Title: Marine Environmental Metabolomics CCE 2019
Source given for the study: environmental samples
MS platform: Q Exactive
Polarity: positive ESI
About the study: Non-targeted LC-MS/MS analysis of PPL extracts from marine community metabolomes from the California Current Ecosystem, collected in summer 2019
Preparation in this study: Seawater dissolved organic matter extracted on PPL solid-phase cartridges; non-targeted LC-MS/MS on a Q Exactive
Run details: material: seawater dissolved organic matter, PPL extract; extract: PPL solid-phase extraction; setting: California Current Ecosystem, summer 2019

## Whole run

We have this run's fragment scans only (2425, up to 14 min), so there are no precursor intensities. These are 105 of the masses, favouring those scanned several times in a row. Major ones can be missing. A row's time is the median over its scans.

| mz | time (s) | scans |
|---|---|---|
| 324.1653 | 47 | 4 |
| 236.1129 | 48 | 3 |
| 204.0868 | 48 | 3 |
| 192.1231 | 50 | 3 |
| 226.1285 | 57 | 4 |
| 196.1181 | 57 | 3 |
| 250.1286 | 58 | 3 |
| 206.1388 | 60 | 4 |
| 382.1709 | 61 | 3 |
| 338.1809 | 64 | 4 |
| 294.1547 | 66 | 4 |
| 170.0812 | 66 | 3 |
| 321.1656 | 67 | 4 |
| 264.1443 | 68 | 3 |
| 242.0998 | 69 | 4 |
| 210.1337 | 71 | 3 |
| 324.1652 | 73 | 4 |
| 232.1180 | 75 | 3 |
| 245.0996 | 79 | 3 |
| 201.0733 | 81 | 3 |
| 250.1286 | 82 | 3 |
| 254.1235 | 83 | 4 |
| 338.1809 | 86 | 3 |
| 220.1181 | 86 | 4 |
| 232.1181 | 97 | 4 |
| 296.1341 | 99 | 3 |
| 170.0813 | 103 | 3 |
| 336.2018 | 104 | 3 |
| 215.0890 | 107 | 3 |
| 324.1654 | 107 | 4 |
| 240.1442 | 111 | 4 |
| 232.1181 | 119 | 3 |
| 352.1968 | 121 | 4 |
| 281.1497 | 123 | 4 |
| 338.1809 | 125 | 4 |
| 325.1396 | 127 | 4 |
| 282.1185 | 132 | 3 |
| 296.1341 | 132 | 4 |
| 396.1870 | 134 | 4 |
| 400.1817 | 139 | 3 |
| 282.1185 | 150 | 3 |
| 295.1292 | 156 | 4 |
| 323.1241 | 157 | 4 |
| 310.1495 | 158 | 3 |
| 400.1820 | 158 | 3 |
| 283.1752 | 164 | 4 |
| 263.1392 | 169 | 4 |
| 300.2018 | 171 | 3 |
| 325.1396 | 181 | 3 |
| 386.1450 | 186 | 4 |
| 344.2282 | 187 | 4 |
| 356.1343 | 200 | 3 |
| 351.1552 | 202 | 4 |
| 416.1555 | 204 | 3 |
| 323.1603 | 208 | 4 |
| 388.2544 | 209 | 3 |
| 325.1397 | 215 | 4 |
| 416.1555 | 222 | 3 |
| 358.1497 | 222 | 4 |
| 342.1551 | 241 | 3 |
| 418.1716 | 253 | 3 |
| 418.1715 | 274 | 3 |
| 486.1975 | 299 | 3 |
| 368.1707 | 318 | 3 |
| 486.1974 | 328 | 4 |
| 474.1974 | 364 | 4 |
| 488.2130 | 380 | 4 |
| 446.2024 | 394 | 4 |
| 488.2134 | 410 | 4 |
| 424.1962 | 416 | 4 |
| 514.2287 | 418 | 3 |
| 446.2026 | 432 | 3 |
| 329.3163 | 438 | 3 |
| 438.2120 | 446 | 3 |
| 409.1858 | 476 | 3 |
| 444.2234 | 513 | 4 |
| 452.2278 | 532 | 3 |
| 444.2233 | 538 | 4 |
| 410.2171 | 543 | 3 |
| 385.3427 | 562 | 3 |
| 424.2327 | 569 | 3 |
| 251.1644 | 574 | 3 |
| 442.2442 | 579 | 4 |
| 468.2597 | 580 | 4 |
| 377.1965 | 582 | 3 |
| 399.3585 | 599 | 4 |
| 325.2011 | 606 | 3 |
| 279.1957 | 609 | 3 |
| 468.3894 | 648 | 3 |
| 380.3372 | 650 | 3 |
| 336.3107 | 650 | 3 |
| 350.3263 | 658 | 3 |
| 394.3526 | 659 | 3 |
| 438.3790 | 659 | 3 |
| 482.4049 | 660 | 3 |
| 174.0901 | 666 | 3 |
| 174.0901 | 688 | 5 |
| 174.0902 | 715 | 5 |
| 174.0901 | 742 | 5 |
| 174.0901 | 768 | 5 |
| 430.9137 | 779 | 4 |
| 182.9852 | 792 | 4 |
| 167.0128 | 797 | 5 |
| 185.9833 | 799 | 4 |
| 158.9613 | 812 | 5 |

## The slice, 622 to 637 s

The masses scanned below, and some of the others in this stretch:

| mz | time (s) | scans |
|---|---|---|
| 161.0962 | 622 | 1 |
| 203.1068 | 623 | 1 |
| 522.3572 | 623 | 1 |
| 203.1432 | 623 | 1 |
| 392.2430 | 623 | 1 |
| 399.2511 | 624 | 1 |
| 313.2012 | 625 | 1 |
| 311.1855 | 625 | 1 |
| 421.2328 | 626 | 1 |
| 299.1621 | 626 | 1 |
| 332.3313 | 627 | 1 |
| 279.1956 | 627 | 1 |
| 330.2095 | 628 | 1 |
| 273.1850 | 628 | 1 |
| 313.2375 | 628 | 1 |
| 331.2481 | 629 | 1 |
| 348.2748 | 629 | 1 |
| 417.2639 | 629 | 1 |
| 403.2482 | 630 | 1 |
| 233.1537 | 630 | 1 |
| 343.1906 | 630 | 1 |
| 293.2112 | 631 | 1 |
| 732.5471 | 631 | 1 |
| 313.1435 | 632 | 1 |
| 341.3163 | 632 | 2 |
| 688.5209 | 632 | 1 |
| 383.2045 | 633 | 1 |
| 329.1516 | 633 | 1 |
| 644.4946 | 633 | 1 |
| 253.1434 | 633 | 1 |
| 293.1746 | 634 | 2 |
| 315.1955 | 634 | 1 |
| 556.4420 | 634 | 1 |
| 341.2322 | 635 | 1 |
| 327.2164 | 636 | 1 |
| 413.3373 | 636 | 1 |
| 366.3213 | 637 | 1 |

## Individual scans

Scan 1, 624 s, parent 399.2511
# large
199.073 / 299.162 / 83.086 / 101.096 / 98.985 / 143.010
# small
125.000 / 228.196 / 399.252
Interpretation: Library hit: Tri(butoxyethyl)phosphate; C18H39O7P; [M+H]+; C(COP(=O)(OCCOCCCC)OCCOCCCC)OCCCC. Isomers are not excluded. Class: Organic phosphoric acids and derivatives.

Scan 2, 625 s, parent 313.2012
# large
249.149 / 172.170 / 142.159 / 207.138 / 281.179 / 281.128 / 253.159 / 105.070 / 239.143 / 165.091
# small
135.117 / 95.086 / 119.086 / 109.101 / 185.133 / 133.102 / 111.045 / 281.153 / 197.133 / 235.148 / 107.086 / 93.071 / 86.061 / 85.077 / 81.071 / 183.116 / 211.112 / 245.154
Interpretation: Ion C17H29O5+, likely [M+H]+ of C17H28O5; structure open.

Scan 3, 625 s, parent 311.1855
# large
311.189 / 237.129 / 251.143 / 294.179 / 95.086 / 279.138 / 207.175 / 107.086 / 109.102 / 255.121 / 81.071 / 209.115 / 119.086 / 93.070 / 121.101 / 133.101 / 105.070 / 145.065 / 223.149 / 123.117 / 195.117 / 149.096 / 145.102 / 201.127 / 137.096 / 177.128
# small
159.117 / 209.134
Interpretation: Fragments with one fitting formula: 119.086 C9H11+, 109.102 C8H13+, 107.086 C8H11+, 95.086 C7H11+, 81.071 C6H9+. Formula: undetermined. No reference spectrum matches.

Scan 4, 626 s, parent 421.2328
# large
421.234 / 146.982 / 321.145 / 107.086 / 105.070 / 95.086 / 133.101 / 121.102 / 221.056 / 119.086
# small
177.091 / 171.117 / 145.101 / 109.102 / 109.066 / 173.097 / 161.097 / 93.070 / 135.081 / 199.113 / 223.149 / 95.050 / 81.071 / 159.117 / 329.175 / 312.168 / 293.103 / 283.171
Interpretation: Comes out with scan 1, and together they fit one molecule, C18H39O7P, as [M+H]+ there and [M+Na]+ here. Tentatively Tri(butoxyethyl)phosphate, CCCCOCCOP(=O)(OCCOCCCC)OCCOCCCC (C18H39O7P, [M+Na]+). A better scan would help confirm this. Estimated probability 0.57.
Structure candidates for C18H39O7P [M+Na]+, most likely first:
Tri(butoxyethyl)phosphate, CCCCOCCOP(=O)(OCCOCCCC)OCCOCCCC (0.57)
something else (0.43)

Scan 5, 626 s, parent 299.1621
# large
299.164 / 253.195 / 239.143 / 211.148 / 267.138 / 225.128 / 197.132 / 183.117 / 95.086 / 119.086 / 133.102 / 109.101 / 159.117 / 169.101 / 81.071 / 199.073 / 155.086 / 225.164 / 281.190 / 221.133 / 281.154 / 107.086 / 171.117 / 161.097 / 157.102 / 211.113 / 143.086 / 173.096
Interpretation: Best ion formula, uncertain: C19H23O3+. Estimated probability 0.64.

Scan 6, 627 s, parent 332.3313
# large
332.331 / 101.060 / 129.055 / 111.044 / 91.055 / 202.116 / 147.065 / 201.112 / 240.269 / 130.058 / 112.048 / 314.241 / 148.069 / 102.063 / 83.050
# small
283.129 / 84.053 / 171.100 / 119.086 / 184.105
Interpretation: Best ion formula, uncertain: C23H42N+. Some main peaks are unassigned, so the spectrum may be mixed.

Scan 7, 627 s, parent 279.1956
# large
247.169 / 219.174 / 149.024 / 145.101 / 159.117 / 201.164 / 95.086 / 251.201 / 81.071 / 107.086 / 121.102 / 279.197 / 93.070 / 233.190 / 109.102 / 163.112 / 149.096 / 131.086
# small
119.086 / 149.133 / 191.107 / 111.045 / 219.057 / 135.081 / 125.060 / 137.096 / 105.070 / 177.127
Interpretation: Fragment formulas: 247.169 C16H23O2+, 219.174 C15H23O+. Composition C17H27O3+; not identified further. Estimated probability 1.00.

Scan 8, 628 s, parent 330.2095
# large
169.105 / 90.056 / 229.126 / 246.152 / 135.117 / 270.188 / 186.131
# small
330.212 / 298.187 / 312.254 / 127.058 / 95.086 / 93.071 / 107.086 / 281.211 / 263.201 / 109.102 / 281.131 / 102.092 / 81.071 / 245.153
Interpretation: Ion C17H32NO3S+, likely [M+H]+ of C17H31NO3S; structure open. Estimated probability 0.92.

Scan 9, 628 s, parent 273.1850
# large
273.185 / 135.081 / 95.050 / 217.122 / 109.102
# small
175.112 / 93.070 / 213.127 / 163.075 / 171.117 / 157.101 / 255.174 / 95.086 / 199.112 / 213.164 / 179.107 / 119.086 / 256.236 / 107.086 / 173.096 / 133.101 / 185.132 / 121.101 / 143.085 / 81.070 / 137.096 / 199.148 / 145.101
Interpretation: Assigned ions: 217.122 C14H17O2+, 175.112 C12H15O+, 135.081 C9H11O+, 109.102 C8H13+, 95.050 C6H7O+, 93.070 C7H9+. Composition C18H25O2+; not identified further. Estimated probability 1.00.

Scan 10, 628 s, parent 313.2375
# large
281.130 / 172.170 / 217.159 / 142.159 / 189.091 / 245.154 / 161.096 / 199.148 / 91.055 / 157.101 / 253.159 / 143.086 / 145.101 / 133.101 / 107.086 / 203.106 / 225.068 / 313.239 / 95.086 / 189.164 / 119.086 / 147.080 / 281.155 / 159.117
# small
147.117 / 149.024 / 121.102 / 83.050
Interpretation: Composition C18H33O4+; not identified further. A better scan would help confirm this.

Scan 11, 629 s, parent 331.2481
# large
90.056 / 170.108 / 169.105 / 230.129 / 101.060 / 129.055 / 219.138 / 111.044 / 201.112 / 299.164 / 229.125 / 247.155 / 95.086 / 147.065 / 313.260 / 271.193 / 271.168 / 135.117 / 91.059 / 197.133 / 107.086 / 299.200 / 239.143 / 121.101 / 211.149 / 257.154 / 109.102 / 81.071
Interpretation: Ion C18H35O5+, likely [M+H]+ of C18H34O5; structure open.

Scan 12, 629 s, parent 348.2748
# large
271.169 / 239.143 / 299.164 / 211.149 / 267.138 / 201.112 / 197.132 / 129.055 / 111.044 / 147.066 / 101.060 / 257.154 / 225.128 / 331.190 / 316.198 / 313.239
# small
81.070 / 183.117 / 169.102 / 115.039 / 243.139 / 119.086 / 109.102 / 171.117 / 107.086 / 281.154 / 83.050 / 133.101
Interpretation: Elutes with scan 11, and together they fit one molecule, C18H34O5, as [M+H]+ there and [M+NH4]+ here. That would make the ion C18H38NO5+.

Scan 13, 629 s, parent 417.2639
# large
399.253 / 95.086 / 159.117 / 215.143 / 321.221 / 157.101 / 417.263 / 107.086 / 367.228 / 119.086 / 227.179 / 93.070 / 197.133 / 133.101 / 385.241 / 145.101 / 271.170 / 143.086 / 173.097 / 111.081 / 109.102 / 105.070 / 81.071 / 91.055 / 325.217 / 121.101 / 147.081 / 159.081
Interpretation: Peaks explained: 399.253 C25H35O4+, 215.143 C15H19O+, 159.117 C12H15+, 95.086 C7H11+. Composition C25H37O5+; not identified further. Estimated probability 0.99.

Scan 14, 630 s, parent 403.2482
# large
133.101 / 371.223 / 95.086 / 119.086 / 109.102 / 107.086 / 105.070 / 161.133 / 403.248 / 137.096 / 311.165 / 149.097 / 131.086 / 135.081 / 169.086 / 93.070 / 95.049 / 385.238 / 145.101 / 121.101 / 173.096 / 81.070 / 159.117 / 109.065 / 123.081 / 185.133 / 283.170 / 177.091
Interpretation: Composition C24H35O5+; not identified further. Estimated probability 1.00.

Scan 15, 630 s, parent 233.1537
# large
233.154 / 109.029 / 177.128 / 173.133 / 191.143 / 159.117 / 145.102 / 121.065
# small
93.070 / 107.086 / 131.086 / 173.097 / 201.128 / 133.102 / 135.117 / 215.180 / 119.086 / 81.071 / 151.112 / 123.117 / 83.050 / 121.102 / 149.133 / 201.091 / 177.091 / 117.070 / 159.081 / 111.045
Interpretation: Fragments: 191.143 C13H19O+, 177.128 C12H17O+, 173.133 C13H17+, 109.029 C6H5O2+. Composition C15H21O2+; not identified further. Estimated probability 1.00.

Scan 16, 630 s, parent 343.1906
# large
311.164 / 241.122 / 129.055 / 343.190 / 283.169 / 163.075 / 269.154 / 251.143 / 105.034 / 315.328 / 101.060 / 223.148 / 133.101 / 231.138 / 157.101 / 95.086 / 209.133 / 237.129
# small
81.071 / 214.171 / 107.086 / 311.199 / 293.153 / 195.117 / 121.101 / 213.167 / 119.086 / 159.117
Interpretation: Ion C21H27O4+, likely [M+H]+ of C21H26O4; structure open. Estimated probability 0.91.

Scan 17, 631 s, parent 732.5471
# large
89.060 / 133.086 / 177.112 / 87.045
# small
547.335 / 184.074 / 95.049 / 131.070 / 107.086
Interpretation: [M+NH4]+ of C36H74O13; a weak lead is CCCCCCCCCCCCOCCOCCOCCOCCOCCOCCOCCOCCOCCOCCOCCOCCO or something close to it. Estimated probability 0.56.

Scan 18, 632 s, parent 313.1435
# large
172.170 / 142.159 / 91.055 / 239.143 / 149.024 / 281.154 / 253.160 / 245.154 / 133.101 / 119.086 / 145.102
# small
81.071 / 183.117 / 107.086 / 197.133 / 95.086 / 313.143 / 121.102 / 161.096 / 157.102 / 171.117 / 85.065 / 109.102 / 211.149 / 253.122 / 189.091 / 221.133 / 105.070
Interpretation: Precursor loses C2H2O3 to 239.143. Ion C19H21O4+, likely [M+H]+ of C19H20O4; structure open. Estimated probability 0.91. Class: Benzene and substituted derivatives.

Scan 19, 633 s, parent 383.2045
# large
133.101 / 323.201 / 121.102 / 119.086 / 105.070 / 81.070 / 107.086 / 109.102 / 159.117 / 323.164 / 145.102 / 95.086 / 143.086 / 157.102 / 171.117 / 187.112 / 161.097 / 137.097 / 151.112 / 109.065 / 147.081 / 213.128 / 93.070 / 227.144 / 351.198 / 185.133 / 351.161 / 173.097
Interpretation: Likely Tributyl citrate, CCCCOC(=O)CC(O)(CC(=O)OCCCC)C(=O)OCCCC or a close isomer (C18H32O7, [M+Na]+). Estimated probability 0.82. Class: Carboxylic acids and derivatives. This ion alone may not settle the call.

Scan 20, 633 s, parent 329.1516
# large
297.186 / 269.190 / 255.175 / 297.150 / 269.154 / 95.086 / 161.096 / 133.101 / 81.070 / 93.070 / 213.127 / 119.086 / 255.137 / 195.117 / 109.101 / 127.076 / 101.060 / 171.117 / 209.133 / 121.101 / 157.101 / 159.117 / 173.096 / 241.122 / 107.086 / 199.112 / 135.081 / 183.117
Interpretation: Fragments with one fitting formula: 119.086 C9H11+, 109.101 C8H13+, 95.086 C7H11+, 93.070 C7H9+, 81.070 C6H9+. Formula: undetermined. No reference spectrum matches.

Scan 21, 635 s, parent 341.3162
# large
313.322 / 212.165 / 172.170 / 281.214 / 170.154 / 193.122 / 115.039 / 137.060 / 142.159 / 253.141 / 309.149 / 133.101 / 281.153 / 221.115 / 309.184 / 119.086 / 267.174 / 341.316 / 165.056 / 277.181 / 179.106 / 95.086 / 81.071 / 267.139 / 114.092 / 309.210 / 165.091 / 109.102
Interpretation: Precursor loses CO to 313.322. Ion C20H41N2O2+, likely [M+H]+ of C20H40N2O2; structure open. Estimated probability 0.78.

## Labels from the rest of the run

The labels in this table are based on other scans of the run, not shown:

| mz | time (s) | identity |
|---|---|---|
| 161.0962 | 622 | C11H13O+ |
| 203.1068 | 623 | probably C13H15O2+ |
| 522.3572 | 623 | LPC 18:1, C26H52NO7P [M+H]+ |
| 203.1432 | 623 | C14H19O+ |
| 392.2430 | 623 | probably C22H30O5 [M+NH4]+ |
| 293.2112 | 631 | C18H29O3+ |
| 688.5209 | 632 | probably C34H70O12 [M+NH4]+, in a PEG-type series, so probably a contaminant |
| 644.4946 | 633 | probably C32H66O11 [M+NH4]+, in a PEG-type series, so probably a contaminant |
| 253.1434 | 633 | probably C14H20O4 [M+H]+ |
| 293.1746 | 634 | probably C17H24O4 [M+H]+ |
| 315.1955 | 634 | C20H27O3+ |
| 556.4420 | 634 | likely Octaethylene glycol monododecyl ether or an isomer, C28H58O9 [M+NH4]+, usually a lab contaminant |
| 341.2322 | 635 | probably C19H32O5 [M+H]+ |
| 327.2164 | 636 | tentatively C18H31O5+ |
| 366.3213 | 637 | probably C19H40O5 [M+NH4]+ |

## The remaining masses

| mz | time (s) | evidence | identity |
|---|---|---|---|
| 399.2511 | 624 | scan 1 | putatively Tri(butoxyethyl)phosphate, C18H39O7P [M+H]+, usually a lab contaminant |
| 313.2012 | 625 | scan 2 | probably C17H28O5 [M+H]+ |
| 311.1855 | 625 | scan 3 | unknown |
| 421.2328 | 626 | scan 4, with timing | probably [M+Na]+ of the molecule that gives 399.2511 (putatively Tri(butoxyethyl)phosphate), usually a lab contaminant |
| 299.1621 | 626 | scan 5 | tentatively C19H23O3+ |
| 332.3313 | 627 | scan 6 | tentatively C23H42N+ (the spectrum may be mixed) |
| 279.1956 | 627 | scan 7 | C17H27O3+ |
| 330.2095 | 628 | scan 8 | probably C17H31NO3S [M+H]+ |
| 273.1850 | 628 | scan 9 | C18H25O2+ |
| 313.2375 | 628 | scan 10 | probably C18H33O4+ |
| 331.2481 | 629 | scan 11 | probably C18H34O5 [M+H]+ |
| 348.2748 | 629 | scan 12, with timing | probably [M+NH4]+ of the molecule that gives 331.2481 (C18H34O5) |
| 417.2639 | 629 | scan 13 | C25H37O5+ |
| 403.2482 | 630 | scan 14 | C24H35O5+ |
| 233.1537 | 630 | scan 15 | C15H21O2+ |
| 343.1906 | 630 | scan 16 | probably C21H26O4 [M+H]+ |
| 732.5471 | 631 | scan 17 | tentatively CCCCCCCCCCCCOCCOCCOCCOCCOCCOCCOCCOCCOCCOCCOCCOCCO or an isomer, C36H74O13 [M+NH4]+, usually a lab contaminant |
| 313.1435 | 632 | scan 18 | probably C19H20O4 [M+H]+ |
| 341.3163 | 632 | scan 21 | probably C20H40N2O2 [M+H]+ |
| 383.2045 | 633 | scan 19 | likely Tributyl citrate or an isomer, C18H32O7 [M+Na]+, usually a lab contaminant |
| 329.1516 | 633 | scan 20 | unknown |
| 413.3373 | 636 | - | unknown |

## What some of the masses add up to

- At 624 s, 2 masses probably come from one molecule, putatively Tri(butoxyethyl)phosphate (C18H39O7P), usually a lab contaminant: 399.2511 [M+H]+ and 421.2328 [M+Na]+.
- At 629 s, 2 masses probably come from one molecule, C18H34O5: 331.2481 [M+H]+ and 348.2748 [M+NH4]+.